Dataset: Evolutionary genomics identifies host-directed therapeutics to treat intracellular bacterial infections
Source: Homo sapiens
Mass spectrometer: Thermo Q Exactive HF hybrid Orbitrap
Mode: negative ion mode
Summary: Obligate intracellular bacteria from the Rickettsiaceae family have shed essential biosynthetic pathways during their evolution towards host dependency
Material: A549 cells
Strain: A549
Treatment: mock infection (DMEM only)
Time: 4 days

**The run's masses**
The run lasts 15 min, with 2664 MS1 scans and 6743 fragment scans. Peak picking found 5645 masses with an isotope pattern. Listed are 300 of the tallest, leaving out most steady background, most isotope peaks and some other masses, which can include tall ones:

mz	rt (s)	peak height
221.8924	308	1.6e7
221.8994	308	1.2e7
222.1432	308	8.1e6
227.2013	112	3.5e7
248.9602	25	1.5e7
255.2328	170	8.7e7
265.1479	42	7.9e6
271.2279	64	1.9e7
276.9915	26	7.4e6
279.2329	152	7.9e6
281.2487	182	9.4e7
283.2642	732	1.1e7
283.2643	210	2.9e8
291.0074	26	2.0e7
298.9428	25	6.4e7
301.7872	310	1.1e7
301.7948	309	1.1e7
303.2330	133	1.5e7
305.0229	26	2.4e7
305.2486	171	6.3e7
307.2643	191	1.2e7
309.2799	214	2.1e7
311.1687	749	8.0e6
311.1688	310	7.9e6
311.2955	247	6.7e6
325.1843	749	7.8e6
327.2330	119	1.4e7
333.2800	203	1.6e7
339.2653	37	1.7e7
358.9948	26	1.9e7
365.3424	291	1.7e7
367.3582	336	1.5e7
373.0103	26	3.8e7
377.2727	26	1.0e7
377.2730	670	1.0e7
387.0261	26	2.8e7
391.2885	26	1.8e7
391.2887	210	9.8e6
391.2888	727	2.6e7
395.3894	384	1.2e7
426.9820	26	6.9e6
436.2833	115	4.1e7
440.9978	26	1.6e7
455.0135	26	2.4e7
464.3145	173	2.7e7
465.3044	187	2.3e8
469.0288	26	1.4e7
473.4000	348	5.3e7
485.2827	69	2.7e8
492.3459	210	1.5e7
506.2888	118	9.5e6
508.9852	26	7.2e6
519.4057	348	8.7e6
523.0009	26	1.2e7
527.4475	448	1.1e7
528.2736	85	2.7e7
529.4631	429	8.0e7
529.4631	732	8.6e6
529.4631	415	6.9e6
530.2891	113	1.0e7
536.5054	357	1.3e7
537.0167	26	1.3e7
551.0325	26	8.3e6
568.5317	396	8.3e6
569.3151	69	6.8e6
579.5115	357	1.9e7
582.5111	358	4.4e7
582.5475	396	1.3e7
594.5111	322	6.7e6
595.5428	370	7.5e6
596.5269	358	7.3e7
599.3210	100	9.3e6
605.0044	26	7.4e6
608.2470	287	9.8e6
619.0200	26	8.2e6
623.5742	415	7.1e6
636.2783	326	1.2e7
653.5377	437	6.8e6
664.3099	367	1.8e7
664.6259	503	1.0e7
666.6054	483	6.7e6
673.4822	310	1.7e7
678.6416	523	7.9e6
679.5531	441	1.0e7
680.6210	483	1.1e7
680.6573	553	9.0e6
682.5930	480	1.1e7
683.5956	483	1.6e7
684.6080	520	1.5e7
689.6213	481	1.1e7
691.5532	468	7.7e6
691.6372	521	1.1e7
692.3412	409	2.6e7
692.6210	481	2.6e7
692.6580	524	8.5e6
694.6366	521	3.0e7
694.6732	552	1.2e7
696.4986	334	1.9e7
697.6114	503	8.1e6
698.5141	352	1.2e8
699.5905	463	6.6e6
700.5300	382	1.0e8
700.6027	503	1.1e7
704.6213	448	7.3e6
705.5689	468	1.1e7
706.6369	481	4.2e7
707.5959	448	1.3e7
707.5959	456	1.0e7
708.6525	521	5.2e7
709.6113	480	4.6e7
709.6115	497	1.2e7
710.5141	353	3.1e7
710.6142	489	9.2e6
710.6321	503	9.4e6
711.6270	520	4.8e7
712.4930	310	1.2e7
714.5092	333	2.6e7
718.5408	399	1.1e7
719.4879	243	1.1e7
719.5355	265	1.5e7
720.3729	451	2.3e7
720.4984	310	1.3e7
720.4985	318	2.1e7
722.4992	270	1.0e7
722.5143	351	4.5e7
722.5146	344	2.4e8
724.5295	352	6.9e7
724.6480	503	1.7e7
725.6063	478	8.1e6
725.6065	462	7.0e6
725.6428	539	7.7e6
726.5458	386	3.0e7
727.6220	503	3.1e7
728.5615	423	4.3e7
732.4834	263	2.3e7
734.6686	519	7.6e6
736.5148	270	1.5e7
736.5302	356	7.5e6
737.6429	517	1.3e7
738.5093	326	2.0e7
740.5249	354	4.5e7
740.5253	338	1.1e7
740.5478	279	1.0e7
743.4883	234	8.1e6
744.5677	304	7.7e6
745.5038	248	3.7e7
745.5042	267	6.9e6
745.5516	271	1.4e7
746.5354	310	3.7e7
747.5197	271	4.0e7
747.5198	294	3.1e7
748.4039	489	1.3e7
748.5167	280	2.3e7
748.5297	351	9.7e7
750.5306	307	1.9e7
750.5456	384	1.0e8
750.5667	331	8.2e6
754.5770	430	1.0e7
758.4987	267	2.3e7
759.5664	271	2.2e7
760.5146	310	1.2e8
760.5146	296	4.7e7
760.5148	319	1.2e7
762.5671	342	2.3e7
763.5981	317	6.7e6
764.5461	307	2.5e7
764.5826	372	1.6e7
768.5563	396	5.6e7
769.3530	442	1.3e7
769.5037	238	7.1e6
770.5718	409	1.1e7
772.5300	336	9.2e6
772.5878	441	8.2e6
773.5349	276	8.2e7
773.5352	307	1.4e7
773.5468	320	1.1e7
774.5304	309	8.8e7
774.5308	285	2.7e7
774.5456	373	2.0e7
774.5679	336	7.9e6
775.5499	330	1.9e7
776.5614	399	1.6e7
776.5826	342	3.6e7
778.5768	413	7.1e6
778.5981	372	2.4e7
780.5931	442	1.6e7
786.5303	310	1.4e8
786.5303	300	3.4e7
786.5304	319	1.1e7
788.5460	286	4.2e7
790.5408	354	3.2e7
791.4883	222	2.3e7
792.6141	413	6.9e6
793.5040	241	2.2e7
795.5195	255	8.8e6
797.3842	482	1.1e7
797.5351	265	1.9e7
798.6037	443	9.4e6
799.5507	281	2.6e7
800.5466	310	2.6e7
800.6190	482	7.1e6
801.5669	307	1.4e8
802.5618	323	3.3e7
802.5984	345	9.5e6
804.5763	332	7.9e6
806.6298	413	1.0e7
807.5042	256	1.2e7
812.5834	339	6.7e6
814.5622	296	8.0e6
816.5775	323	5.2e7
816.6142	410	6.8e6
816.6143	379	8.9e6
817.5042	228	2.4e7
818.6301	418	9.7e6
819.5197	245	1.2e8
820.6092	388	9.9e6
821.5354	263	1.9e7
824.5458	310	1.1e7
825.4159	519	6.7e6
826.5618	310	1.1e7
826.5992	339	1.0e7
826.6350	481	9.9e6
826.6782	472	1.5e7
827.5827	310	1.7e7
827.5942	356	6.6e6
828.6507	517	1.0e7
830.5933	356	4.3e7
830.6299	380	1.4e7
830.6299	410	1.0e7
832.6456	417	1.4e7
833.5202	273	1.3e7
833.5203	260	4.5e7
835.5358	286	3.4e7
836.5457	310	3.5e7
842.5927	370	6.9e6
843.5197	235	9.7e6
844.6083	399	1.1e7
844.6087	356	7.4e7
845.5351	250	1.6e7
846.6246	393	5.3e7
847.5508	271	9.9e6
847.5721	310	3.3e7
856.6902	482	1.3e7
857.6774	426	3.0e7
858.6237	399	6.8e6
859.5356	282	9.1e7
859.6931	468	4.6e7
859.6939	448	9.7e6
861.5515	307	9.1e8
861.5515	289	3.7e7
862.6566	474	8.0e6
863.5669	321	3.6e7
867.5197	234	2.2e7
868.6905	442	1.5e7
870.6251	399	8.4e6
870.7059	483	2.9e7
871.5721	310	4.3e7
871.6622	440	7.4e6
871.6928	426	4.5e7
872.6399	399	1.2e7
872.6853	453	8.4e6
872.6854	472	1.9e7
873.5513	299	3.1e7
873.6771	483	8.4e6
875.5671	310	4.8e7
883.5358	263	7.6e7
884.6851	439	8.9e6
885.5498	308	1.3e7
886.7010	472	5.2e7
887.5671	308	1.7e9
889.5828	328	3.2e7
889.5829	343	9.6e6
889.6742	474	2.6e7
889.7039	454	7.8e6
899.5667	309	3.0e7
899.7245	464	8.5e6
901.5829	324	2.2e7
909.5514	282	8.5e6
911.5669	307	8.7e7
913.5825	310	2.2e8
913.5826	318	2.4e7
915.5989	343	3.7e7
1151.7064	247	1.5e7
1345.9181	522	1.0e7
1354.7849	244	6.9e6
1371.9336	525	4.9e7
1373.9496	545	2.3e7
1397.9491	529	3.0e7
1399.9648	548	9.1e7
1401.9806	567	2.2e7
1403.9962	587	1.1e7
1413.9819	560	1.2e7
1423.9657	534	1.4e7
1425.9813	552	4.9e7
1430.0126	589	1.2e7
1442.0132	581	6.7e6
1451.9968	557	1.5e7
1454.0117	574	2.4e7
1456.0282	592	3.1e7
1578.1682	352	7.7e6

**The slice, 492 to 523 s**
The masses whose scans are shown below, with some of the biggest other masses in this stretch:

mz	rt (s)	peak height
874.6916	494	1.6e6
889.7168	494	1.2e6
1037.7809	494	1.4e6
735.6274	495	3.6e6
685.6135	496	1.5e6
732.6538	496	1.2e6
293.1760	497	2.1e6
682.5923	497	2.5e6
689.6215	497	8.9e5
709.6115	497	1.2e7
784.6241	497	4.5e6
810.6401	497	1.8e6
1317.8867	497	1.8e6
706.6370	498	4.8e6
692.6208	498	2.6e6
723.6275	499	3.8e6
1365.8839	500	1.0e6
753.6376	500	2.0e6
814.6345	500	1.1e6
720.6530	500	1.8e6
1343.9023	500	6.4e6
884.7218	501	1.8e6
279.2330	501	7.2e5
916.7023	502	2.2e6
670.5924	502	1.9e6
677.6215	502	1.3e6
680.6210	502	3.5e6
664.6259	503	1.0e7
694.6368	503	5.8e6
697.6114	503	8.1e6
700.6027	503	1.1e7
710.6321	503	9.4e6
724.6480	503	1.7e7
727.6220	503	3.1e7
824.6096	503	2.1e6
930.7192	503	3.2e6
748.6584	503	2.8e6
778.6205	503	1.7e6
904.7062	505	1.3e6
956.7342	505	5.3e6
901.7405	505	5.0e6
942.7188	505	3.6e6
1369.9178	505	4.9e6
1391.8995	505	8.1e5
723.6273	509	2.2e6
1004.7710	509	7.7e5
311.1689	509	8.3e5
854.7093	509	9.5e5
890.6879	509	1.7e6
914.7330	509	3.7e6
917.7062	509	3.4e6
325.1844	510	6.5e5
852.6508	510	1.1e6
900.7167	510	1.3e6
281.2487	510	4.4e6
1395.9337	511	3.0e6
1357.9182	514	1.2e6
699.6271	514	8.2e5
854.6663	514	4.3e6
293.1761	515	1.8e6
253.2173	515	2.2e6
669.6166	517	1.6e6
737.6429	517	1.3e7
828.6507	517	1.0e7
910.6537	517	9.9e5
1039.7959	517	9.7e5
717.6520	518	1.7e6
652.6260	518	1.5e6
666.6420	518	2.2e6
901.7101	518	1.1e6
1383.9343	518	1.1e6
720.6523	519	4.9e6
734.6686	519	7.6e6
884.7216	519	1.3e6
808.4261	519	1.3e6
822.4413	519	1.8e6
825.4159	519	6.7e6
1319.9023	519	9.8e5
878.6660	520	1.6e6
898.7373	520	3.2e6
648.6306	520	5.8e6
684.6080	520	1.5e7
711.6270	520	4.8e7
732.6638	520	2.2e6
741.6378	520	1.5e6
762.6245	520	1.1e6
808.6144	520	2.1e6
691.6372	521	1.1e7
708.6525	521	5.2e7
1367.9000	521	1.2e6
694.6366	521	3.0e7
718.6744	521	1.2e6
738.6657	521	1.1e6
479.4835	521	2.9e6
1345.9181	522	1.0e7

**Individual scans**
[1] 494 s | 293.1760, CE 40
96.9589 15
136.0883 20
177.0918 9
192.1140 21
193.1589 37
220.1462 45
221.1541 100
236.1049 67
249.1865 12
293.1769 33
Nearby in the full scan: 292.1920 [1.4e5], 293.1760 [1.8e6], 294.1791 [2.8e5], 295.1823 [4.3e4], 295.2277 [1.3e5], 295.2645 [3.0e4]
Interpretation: Precursor ion composition C17H25O4-; no structure assigned.
Peaks:
293.1769: C17H25O4- precursor
249.1865: C16H25O2- loss of CO2
236.1049: C13H16O4-•
221.1541: C14H21O2- loss of C3H4O2
220.1462: C14H20O2-•
193.1589: C13H21O- loss of C4H4O3
177.0918: C11H13O2- loss of C6H12O2
136.0883: C9H12O-•

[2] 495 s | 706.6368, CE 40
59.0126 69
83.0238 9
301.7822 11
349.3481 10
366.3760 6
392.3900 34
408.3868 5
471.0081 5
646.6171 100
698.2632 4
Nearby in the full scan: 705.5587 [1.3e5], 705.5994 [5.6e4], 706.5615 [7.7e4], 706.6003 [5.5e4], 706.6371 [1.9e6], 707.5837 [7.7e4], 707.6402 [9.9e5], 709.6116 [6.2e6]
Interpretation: Ion formula probably C44H84NO5-. This ion alone may not settle the call.

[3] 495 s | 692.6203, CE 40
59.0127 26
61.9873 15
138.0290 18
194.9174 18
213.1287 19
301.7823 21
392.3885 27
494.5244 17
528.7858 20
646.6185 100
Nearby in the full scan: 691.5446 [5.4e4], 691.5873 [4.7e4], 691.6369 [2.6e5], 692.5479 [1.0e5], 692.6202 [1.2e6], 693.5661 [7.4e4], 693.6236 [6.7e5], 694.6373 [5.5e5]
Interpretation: Comes out with scan 2, and together they fit one molecule, C42H81NO3, as [M+CH3COO]- there and [M+HCOO]- here. The ion is then C43H82NO5-.

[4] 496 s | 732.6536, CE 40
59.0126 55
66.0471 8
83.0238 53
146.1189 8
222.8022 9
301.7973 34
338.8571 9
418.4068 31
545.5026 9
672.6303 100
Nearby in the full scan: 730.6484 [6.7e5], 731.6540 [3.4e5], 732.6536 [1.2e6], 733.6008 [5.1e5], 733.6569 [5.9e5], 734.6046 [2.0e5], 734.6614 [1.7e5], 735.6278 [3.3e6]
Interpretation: Losses from the precursor: C2H4O2 to 672.6303.

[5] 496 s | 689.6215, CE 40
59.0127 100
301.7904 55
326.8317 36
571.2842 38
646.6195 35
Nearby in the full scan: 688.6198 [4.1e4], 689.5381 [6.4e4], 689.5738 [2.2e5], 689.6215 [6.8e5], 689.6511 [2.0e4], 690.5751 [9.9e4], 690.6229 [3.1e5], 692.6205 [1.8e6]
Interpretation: Likely inorganic or metal-containing ion. This scan alone may not settle the call.

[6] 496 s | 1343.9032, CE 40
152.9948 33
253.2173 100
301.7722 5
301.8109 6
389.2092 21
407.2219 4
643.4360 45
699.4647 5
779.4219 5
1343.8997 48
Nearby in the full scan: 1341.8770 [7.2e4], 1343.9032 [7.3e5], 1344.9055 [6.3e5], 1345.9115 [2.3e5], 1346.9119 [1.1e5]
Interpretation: Ion C73H133O17P2-, likely [M-H]- of C73H134O17P2; structure open. Likely class: Glycerophospholipids.
Peaks:
1343.8997: C73H133O17P2- precursor
407.2219: C26H31O4-
389.2092: C19H34O6P-
253.2173: C16H29O2-
152.9948: C3H6O5P-

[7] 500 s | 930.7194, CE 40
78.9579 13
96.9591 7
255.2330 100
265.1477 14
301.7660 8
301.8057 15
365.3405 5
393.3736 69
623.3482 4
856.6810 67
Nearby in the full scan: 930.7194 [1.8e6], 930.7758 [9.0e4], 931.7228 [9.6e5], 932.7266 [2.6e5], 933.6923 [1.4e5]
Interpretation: Level 3: PC 16:0_26:1 | C50H98NO8P | [M+CH3COO]-. Chain lengths come from the fragments; sn-positions and double-bond positions are open.
Peaks:
856.6810: C49H95NO8P- loss of C3H6O2
393.3736: C26H49O2-
265.1477: C18H19NO-•
255.2330: C16H31O2-
78.9579: O3P-

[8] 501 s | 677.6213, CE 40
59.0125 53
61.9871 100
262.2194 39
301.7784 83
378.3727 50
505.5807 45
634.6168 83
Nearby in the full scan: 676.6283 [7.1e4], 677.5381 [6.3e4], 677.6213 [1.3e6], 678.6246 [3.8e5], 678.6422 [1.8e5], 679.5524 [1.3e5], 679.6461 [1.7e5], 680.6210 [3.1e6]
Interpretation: Likely inorganic or metal-containing ion.

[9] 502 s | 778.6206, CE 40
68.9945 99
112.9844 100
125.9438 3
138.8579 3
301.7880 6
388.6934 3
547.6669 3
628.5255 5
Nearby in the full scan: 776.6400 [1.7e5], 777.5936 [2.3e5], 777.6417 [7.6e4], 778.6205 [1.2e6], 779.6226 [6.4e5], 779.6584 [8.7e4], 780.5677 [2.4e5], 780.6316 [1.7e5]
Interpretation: Ion formula probably C44H83F3NO6-. This ion alone may not settle the call.

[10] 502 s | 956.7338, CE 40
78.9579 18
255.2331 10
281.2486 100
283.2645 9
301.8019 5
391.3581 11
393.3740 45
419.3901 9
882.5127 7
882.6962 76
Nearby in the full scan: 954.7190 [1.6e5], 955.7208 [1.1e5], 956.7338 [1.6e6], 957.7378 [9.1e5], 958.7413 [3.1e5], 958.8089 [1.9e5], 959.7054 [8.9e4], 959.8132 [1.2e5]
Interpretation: PC 18:1_26:1, C52H100NO8P, [M+CH3COO]-; phosphatidylcholine by its class-specific fragments.
Peaks:
882.6962: C51H97NO8P- loss of C3H6O2
393.3740: C26H49O2-
391.3581: C26H47O2-
283.2645: C18H35O2-
281.2486: C18H33O2-
255.2331: C16H31O2-

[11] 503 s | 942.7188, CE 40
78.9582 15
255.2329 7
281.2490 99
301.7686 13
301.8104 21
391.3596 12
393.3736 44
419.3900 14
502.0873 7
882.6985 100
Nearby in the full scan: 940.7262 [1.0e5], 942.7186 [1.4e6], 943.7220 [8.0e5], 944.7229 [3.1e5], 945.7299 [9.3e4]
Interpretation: Elutes with scan 10, and the two masses fit one molecule, C52H100NO8P, as [M+CH3COO]- there and [M+HCOO]- here. Fragments are those of a phosphatidylcholine. Mass fits PC 18:1_26:1, C52H100NO8P, as [M+HCOO]-.
Peaks:
419.3900: C28H51O2-
393.3736: C26H49O2-
281.2490: C18H33O2-
255.2329: C16H31O2-
78.9582: O3P-

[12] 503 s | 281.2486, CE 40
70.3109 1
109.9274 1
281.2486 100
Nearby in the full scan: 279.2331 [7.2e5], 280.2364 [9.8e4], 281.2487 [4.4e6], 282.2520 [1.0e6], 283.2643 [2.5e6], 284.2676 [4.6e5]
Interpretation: Ion formula probably C18H33O2-. This scan alone may not settle the call.

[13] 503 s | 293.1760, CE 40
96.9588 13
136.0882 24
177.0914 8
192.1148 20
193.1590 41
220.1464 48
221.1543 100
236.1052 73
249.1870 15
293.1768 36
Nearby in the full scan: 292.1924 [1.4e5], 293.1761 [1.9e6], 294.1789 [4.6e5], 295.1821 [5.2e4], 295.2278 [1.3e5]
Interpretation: Precursor ion composition C17H25O4-; no structure assigned.
Peaks:
293.1768: C17H25O4- precursor
236.1052: C13H16O4-•
221.1543: C14H21O2- loss of C3H4O2
220.1464: C14H20O2-•
193.1590: C13H21O- loss of C4H4O3
192.1148: C12H16O2-•
177.0914: C11H13O2- loss of C6H12O2
136.0882: C9H12O-•

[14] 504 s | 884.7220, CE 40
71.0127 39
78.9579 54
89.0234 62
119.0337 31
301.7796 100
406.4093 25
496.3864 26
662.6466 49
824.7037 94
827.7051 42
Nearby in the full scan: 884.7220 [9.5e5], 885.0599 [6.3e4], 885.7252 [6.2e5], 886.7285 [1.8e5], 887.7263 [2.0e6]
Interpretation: Ion formula probably C51H98NO10-.

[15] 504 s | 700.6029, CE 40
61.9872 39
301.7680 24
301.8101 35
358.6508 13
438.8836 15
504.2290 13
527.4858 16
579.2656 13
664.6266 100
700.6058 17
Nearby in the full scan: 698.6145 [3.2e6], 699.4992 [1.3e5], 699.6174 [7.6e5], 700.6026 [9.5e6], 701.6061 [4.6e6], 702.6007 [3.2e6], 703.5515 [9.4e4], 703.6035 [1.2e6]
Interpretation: Ion formula probably C42H83ClNO4-. This ion alone may not settle the call.

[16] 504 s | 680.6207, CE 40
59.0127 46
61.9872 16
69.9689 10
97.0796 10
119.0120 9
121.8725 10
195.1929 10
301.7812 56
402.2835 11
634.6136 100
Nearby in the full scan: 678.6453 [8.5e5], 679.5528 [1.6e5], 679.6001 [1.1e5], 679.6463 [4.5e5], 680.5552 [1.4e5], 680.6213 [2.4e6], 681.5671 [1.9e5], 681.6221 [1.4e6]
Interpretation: The ion is C42H82NO5-. This scan alone may not settle the call.

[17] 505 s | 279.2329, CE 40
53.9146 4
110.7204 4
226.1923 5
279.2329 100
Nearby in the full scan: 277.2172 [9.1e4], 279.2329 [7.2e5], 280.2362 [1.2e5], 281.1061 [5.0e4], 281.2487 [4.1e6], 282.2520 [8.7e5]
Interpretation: Ion formula probably C18H31O2-. This scan alone may not settle the call.

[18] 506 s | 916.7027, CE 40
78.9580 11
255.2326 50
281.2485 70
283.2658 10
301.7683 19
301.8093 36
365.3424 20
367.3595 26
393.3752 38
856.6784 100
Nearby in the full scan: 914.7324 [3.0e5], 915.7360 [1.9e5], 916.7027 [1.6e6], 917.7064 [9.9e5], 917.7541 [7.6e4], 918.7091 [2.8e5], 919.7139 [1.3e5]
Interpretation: Appears at about the same time as scan 7, and the two masses fit one molecule, C50H98NO8P, as [M+CH3COO]- there and [M+HCOO]- here. phosphatidylcholine; PC 42:1; C50H98NO8P; [M+HCOO]-.
Peaks:
856.6784: C49H95NO8P- loss of C2H4O2
365.3424: C24H45O2-
281.2485: C18H33O2-
255.2326: C16H31O2-
78.9580: O3P-

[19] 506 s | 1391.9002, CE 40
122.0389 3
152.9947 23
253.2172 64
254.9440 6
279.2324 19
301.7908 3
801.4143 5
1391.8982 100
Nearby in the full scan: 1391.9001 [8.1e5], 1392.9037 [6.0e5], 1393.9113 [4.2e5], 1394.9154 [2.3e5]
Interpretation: A weak lead: CL 66:5, C75H136O17P2, [M+Na-2H]-. This ion alone may not settle the call.
Peaks:
1391.8982: C75H134NaO17P2- precursor
279.2324: C18H31O2-
254.9440: C3H6NaO8P2-
253.2172: C16H29O2-

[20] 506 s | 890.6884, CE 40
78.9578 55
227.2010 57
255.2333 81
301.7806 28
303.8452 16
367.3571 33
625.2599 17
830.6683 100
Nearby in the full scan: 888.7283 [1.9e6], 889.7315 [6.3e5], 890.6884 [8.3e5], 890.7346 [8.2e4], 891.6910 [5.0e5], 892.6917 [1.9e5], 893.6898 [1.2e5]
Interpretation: The ion is C49H97NO10P-.

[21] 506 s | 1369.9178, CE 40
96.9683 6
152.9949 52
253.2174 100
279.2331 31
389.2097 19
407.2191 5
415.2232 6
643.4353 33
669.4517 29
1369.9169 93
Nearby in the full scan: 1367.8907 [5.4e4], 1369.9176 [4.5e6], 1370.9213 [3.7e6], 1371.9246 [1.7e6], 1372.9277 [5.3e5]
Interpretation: Elutes with scan 19, and the two masses fit one molecule, C75H136O17P2, as [M+Na-2H]- there and [M-H]- here. That would make the ion C75H135O17P2-.
Peaks:
1369.9169: C75H135O17P2- precursor
407.2191: C19H36O7P-
389.2097: C19H34O6P-
279.2331: C18H31O2-
253.2174: C16H29O2-
152.9949: C3H6O5P-

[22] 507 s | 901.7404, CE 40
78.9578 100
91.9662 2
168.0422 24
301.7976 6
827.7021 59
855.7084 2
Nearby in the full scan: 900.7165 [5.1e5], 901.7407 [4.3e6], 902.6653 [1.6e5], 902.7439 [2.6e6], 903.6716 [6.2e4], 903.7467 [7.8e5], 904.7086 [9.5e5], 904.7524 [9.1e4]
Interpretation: The ion is C51H102N2O8P-.

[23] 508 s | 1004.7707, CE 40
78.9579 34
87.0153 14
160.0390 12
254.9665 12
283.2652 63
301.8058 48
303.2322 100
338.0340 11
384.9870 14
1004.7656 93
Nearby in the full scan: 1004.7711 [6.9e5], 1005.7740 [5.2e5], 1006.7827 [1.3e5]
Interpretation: Ion formula probably C59H107NO9P-. This scan alone may not settle the call.

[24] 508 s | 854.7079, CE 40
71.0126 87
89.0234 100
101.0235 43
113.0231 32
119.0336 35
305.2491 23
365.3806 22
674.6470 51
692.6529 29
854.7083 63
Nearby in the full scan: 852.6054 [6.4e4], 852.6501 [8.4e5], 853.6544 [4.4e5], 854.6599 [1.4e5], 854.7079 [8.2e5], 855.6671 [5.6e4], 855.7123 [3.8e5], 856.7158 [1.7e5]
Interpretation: Ion formula probably C50H96NO9-. This scan alone may not settle the call.

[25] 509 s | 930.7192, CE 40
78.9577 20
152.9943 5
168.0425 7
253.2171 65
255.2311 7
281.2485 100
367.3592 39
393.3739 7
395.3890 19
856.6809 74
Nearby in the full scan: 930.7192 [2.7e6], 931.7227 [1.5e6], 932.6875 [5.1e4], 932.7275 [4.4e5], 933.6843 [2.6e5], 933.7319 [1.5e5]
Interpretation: [M+CH3COO]- of PC 42:1, C50H98NO8P (rule-based lipid annotation).
Peaks:
856.6809: C49H95NO8P- loss of C3H6O2
395.3890: C26H51O2-
393.3739: C26H49O2-
281.2485: C18H33O2-
253.2171: C16H29O2-
168.0425: C4H11NO4P-

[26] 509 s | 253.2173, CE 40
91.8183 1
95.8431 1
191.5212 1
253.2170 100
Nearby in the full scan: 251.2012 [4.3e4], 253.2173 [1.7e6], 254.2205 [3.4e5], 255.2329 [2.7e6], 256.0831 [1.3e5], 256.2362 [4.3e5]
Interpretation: Ion formula probably C16H29O2-. This scan alone may not settle the call.

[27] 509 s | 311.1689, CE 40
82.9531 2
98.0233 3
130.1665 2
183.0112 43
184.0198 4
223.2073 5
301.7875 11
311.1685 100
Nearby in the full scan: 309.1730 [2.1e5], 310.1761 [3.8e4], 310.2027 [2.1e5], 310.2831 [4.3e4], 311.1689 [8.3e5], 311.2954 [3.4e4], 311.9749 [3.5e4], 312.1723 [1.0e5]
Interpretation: Ion C17H27O3S-, likely [M-H]- of C17H28O3S; structure open. Likely class: Benzene and substituted derivatives.
Peaks:
311.1685: C17H27O3S- precursor
223.2073: C15H27O- loss of C2O2S
183.0112: C8H7O3S- loss of C9H20
Possible structures for C17H28O3S [M-H]- (probability):
4-undecan-3-ylbenzenesulfonic acid, CCCCCCCCC(CC)c1ccc(S(=O)(=O)O)cc1, p=13%
4-undecan-6-ylbenzenesulfonic acid, CCCCCC(CCCCC)c1ccc(S(=O)(=O)O)cc1, p=11%
C11-LAS, CCCCCCC(CCCC)c1ccc(S(=O)(=O)O)cc1, p=7%
4-undecan-2-ylbenzenesulfonic acid, CCCCCCCCCC(C)c1ccc(S(=O)(=O)O)cc1, p=7%
none of these, p=62%

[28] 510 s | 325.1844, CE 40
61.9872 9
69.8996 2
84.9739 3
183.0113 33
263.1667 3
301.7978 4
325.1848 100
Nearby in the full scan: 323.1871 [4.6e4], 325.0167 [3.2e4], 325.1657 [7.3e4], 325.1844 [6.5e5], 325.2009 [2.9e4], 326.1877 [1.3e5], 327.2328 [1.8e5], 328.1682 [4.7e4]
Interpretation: The ion is C18H29O3S-. Likely class: Benzene and substituted derivatives.
Peaks:
325.1848: C18H29O3S- precursor
183.0113: C8H7O3S- loss of C10H22

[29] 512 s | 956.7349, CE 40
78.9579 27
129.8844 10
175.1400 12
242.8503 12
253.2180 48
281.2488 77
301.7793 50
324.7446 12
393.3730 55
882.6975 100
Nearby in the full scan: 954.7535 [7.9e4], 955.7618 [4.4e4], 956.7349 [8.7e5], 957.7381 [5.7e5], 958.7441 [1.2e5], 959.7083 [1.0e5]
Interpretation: phosphatidylcholine; PC 18:1_26:1; C52H100NO8P; [M+CH3COO]-. Double-bond positions are not determined.
Peaks:
393.3730: C26H49O2-
281.2488: C18H33O2-

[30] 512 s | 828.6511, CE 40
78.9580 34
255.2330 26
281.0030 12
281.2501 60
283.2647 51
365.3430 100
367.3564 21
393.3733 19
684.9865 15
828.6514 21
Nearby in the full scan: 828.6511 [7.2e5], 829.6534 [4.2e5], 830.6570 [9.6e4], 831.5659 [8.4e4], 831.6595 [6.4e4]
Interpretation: Ion C47H91NO8P-, likely [M-H]- of C47H92NO8P; structure open. Likely class: Glycerophospholipids.
Peaks:
828.6514: C47H91NO8P- precursor
393.3733: C26H49O2-
365.3430: C24H45O2-
283.2647: C18H35O2-
255.2330: C16H31O2-
78.9580: O3P-

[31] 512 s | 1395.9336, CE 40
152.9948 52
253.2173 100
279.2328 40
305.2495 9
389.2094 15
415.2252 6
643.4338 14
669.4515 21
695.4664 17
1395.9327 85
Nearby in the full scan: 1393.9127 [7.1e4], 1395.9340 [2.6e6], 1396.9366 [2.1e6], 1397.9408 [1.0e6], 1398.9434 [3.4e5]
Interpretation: Ion formula probably C77H137O17P2-.
Peaks:
1395.9327: C77H137O17P2- precursor
415.2252: C21H36O6P-
389.2094: C19H34O6P-
279.2328: C18H31O2-
253.2173: C16H29O2-
152.9948: C3H6O5P-

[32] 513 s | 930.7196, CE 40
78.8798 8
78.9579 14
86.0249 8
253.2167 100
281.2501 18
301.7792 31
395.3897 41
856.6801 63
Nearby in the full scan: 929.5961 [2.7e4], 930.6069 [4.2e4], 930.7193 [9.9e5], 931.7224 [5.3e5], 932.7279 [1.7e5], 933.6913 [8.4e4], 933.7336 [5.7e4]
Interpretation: Lipid: PC 16:1_26:0 (C50H98NO8P, [M+CH3COO]-). Double-bond positions are not determined.
Peaks:
856.6801: C49H95NO8P- loss of C3H6O2
395.3897: C26H51O2-
253.2167: C16H29O2-
86.0249: C3H4NO2-
78.9579: O3P-

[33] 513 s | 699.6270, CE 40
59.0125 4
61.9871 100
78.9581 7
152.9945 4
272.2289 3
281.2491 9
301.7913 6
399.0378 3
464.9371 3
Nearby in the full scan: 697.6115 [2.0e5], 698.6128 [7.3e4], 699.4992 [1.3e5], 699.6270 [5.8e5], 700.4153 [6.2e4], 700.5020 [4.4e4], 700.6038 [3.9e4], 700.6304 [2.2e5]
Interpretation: Likely inorganic or metal-containing ion.

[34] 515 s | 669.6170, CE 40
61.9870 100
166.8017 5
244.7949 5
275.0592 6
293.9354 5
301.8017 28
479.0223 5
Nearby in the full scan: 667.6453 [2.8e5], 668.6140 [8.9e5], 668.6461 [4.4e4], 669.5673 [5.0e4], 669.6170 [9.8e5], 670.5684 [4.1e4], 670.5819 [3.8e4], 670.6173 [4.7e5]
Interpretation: Likely inorganic or metal-containing ion.

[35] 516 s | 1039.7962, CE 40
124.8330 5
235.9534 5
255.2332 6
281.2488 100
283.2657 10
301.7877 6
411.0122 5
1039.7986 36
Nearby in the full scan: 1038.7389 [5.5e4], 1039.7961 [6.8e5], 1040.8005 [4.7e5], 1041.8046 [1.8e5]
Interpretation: Tentatively CCCCCCCCC=CCCCCCCCCCC(=O)OC(COC(=O)CCCCCCCC=CCCCCCCCC)COP(=O)(O)OCC(CO)OC(=O)CCCCCCCCCCCCCCC or a related isomer (C60H113O11P, [M-H]-). Likely class: Glycerophospholipids.
Peaks:
1039.7986: C60H112O11P- precursor
281.2488: C18H33O2-
255.2332: C16H31O2-

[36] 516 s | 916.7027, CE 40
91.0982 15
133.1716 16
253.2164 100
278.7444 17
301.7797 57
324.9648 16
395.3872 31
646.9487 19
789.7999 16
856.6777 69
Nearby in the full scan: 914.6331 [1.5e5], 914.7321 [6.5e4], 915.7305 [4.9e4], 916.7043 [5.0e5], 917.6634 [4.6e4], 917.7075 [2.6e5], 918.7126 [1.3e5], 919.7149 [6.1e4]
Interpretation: This mass peaks at the same time as that of scan 7, and together they fit one molecule, C50H98NO8P, as [M+CH3COO]- there and [M+HCOO]- here. PC 16:1_26:0, C50H98NO8P, [M+HCOO]-; phosphatidylcholine by its class-specific fragments.
Peaks:
856.6777: C49H95NO8P- loss of C2H4O2
253.2164: C16H29O2-

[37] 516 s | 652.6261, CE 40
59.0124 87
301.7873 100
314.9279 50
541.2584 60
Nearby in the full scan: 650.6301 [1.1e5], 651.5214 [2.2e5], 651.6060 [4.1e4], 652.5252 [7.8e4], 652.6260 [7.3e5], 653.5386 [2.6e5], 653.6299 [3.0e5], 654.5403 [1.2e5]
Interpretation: Ion formula probably C41H82NO4-. Much of the strong signal is not assigned to this ion.

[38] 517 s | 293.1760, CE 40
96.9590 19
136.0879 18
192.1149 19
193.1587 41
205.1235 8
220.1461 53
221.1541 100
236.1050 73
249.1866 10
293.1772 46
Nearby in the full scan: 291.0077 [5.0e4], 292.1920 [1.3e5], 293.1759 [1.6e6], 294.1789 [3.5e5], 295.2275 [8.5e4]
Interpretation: The ion is best explained as C17H25O4-.
Peaks:
293.1772: C17H25O4- precursor
236.1050: C13H16O4-•
221.1541: C14H21O2- loss of C3H4O2
220.1461: C14H20O2-•
205.1235: C13H17O2- loss of C4H8O2
193.1587: C13H21O- loss of C4H4O3
192.1149: C12H16O2-•

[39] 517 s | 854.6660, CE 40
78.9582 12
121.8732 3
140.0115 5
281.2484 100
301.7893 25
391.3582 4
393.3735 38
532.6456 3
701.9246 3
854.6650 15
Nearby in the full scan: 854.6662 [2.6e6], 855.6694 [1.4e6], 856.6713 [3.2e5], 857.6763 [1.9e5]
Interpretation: PE 18:1_26:1, C49H94NO8P, [M-H]-; phosphatidylethanolamine by its class-specific fragments. Chain lengths come from the fragments; sn-positions and double-bond positions are open.
Peaks:
854.6650: C49H93NO8P- precursor
393.3735: C26H49O2-
281.2484: C18H33O2-
140.0115: C2H7NO4P-
78.9582: O3P-

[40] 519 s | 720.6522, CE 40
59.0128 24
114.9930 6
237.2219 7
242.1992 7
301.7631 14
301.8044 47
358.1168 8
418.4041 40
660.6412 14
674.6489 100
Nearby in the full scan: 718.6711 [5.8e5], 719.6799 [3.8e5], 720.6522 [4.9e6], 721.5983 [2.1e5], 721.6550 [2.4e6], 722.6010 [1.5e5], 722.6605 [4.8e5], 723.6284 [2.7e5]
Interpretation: Ion formula probably C45H86NO5-. This scan alone may not settle the call.

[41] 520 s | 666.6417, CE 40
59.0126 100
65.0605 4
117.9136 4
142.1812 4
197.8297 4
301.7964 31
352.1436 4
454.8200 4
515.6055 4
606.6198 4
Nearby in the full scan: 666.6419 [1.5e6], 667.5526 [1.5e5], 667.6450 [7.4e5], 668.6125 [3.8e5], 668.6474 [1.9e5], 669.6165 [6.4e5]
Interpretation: Ion formula probably C42H84NO4-.

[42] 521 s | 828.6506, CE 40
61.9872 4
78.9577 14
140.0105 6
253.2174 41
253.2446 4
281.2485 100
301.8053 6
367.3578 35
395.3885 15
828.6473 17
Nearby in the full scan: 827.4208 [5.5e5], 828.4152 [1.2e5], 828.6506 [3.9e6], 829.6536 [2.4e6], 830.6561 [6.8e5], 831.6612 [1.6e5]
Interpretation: phosphatidylethanolamine; PE 42:1; C47H92NO8P; [M-H]-. Only the total of carbons and double bonds is known.
Peaks:
828.6473: C47H91NO8P- precursor
395.3885: C26H51O2-
367.3578: C24H47O2-
281.2485: C18H33O2-
253.2174: C16H29O2-

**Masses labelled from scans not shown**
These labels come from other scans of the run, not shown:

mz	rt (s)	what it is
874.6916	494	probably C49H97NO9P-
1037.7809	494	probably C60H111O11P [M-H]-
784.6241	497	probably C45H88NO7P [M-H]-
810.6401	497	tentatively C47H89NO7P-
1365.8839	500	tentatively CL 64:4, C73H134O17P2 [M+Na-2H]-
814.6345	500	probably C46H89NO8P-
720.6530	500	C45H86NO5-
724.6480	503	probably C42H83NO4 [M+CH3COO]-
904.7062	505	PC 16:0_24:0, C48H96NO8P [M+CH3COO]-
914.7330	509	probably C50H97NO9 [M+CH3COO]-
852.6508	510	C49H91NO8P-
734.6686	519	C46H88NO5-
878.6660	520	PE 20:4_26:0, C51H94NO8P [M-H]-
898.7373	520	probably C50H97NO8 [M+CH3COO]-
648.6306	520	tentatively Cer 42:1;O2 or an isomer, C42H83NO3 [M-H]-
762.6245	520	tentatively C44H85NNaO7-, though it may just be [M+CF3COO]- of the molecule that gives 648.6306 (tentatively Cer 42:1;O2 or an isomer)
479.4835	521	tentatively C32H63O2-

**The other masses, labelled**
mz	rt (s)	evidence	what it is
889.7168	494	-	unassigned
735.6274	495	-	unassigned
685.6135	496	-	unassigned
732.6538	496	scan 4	unassigned
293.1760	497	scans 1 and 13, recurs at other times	C17H25O4- (perhaps background, or a peak's tail)
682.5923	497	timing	probably [M+Cl]- of the molecule that gives 706.6370 (tentatively C42H81NO3)
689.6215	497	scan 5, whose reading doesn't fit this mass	unassigned
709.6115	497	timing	probably [M+NO3]- of the molecule that gives 706.6370 (tentatively C42H81NO3)
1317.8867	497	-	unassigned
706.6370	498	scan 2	tentatively C44H84NO5-, which with 692.6208, 682.5923 and 709.6115 fits [M+CH3COO]- of C42H81NO3
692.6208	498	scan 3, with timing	probably [M+HCOO]- of the molecule that gives 706.6370 (tentatively C42H81NO3)
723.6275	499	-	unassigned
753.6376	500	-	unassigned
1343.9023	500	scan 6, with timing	probably [M-H]- of the molecule that gives 1365.8839 (tentatively CL 64:4)
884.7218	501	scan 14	tentatively C51H98NO10-
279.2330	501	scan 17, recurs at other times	tentatively C18H31O2- (perhaps background, or a peak's tail)
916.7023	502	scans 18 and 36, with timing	probably [M+HCOO]- of the molecule that gives 930.7192 (PC 16:0_26:1)
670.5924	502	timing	probably [M+Cl]- of the molecule that gives 680.6210 (C41H81NO3)
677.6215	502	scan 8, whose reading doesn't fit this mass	unassigned
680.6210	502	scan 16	probably C42H82NO5-, which with 694.6368, 670.5924 and 697.6114 fits [M+HCOO]- of C41H81NO3
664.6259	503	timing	probably [M-H]- of the molecule that gives 724.6480 (C42H83NO4)
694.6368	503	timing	probably [M+CH3COO]- of the molecule that gives 680.6210 (C41H81NO3)
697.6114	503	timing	probably [M+NO3]- of the molecule that gives 680.6210 (C41H81NO3)
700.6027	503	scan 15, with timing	probably [M+Cl]- of the molecule that gives 724.6480 (C42H83NO4)
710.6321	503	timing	probably [M+HCOO]- of the molecule that gives 724.6480 (C42H83NO4)
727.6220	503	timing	probably [M+NO3]- of the molecule that gives 724.6480 (C42H83NO4)
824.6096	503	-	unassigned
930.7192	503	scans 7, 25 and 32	PC 16:0_26:1, C50H98NO8P [M+CH3COO]-
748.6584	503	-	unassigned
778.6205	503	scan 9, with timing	probably [M+CF3COO]- of the molecule that gives 724.6480 (C42H83NO4)
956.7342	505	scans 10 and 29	PC 18:1_26:1, C52H100NO8P [M+CH3COO]-
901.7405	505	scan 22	probably C51H102N2O8P-
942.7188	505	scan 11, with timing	probably [M+HCOO]- of the molecule that gives 956.7342 (PC 18:1_26:1)
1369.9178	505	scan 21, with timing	probably [M-H]- of the molecule that gives 1391.8995 (tentatively CL 66:5)
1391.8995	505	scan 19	tentatively CL 66:5, C75H136O17P2 [M+Na-2H]-
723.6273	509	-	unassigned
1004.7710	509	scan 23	tentatively C59H107NO9P-
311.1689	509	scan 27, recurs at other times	probably C17H28O3S [M-H]- (perhaps background, or a peak's tail)
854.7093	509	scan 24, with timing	probably [M-H]- of the molecule that gives 914.7330 (C50H97NO9)
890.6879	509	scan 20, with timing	probably C49H97NO10P-, though it may just be [M+Cl]- of the molecule that gives 914.7330 (C50H97NO9)
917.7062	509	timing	probably [M+NO3]- of the molecule that gives 914.7330 (C50H97NO9)
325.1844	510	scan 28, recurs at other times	C18H29O3S- (perhaps background, or a peak's tail)
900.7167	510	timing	probably [M+HCOO]- of the molecule that gives 914.7330 (C50H97NO9)
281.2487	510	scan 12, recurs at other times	tentatively C18H33O2- (perhaps background, or a peak's tail)
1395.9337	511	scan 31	tentatively C77H137O17P2-
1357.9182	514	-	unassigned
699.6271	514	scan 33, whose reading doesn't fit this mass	unassigned
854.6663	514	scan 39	PE 18:1_26:1, C49H94NO8P [M-H]-
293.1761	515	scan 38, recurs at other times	C17H25O4- (perhaps background, or a peak's tail)
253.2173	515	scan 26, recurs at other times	tentatively C16H29O2- (perhaps background, or a peak's tail)
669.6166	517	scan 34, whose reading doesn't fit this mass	unassigned
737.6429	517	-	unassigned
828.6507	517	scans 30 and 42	PE 42:1, C47H92NO8P [M-H]-
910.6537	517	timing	probably [M-H+CH3COONa]- of the molecule that gives 828.6507 (PE 42:1)
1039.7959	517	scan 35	tentatively CCCCCCCCC=CCCCCCCCCCC(=O)OC(COC(=O)CCCCCCCC=CCCCCCCCC)COP(=O)(O)OCC(CO)OC(=O)CCCCCCCCCCCCCCC or an isomer, C60H113O11P [M-H]-
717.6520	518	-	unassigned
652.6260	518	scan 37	tentatively C41H82NO4- (the spectrum may be mixed)
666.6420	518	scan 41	tentatively C42H84NO4-
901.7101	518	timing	probably [M+NO3]- of the molecule that gives 898.7373 (C50H97NO8)
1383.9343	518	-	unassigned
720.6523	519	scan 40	tentatively C45H86NO5-
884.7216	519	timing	probably [M+HCOO]- of the molecule that gives 898.7373 (C50H97NO8)
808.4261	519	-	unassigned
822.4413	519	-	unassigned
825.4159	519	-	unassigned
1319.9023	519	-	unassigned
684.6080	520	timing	probably [M+Cl]- of the molecule that gives 648.6306 (tentatively Cer 42:1;O2 or an isomer)
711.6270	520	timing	probably [M+NO3]- of the molecule that gives 648.6306 (tentatively Cer 42:1;O2 or an isomer)
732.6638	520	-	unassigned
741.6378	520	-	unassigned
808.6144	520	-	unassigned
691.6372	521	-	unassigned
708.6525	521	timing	probably [M+CH3COO]- of the molecule that gives 648.6306 (tentatively Cer 42:1;O2 or an isomer)
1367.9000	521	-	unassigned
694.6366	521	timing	probably [M+HCOO]- of the molecule that gives 648.6306 (tentatively Cer 42:1;O2 or an isomer)
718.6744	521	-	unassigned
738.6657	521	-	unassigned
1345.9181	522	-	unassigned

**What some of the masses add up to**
- At 498 s, 4 masses probably come from one molecule, C42H81NO3: 706.6370 [M+CH3COO]-, 692.6208 [M+HCOO]-, 682.5923 [M+Cl]- and 709.6115 [M+NO3]-.
- At 500 s, 2 masses probably come from one molecule, tentatively CL 64:4 (C73H134O17P2): 1365.8839 [M+Na-2H]- and 1343.9023 [M-H]-.
- At 502 s, 4 masses probably come from one molecule, C41H81NO3: 680.6210 [M+HCOO]-, 694.6368 [M+CH3COO]-, 670.5924 [M+Cl]- and 697.6114 [M+NO3]-.
- At 503 s, 2 masses probably come from one molecule, PC 16:0_26:1 (C50H98NO8P): 930.7192 [M+CH3COO]- and 916.7023 [M+HCOO]-.
- At 503 s, 6 masses probably come from one molecule, C42H83NO4: 724.6480 [M+CH3COO]-, 664.6259 [M-H]-, 710.6321 [M+HCOO]-, 700.6027 [M+Cl]-, 727.6220 [M+NO3]- and 778.6205 [M+CF3COO]-.
- At 505 s, 2 masses probably come from one molecule, PC 18:1_26:1 (C52H100NO8P): 956.7342 [M+CH3COO]- and 942.7188 [M+HCOO]-.
- At 505 s, 2 masses probably come from one molecule, tentatively CL 66:5 (C75H136O17P2): 1391.8995 [M+Na-2H]- and 1369.9178 [M-H]-.
- At 509 s, 4 masses probably come from one molecule, C50H97NO9: 914.7330 [M+CH3COO]-, 854.7093 [M-H]-, 900.7167 [M+HCOO]- and 917.7062 [M+NO3]-.
- At 517 s, 2 masses probably come from one molecule, PE 42:1 (C47H92NO8P): 828.6507 [M-H]- and 910.6537 [M-H+CH3COONa]-.
- At 520 s, 3 masses probably come from one molecule, C50H97NO8: 898.7373 [M+CH3COO]-, 884.7216 [M+HCOO]- and 901.7101 [M+NO3]-.
- At 520 s, 5 masses probably come from one molecule, tentatively Cer 42:1;O2 or an isomer (C42H83NO3): 648.6306 [M-H]-, 694.6366 [M+HCOO]-, 708.6525 [M+CH3COO]-, 684.6080 [M+Cl]- and 711.6270 [M+NO3]-.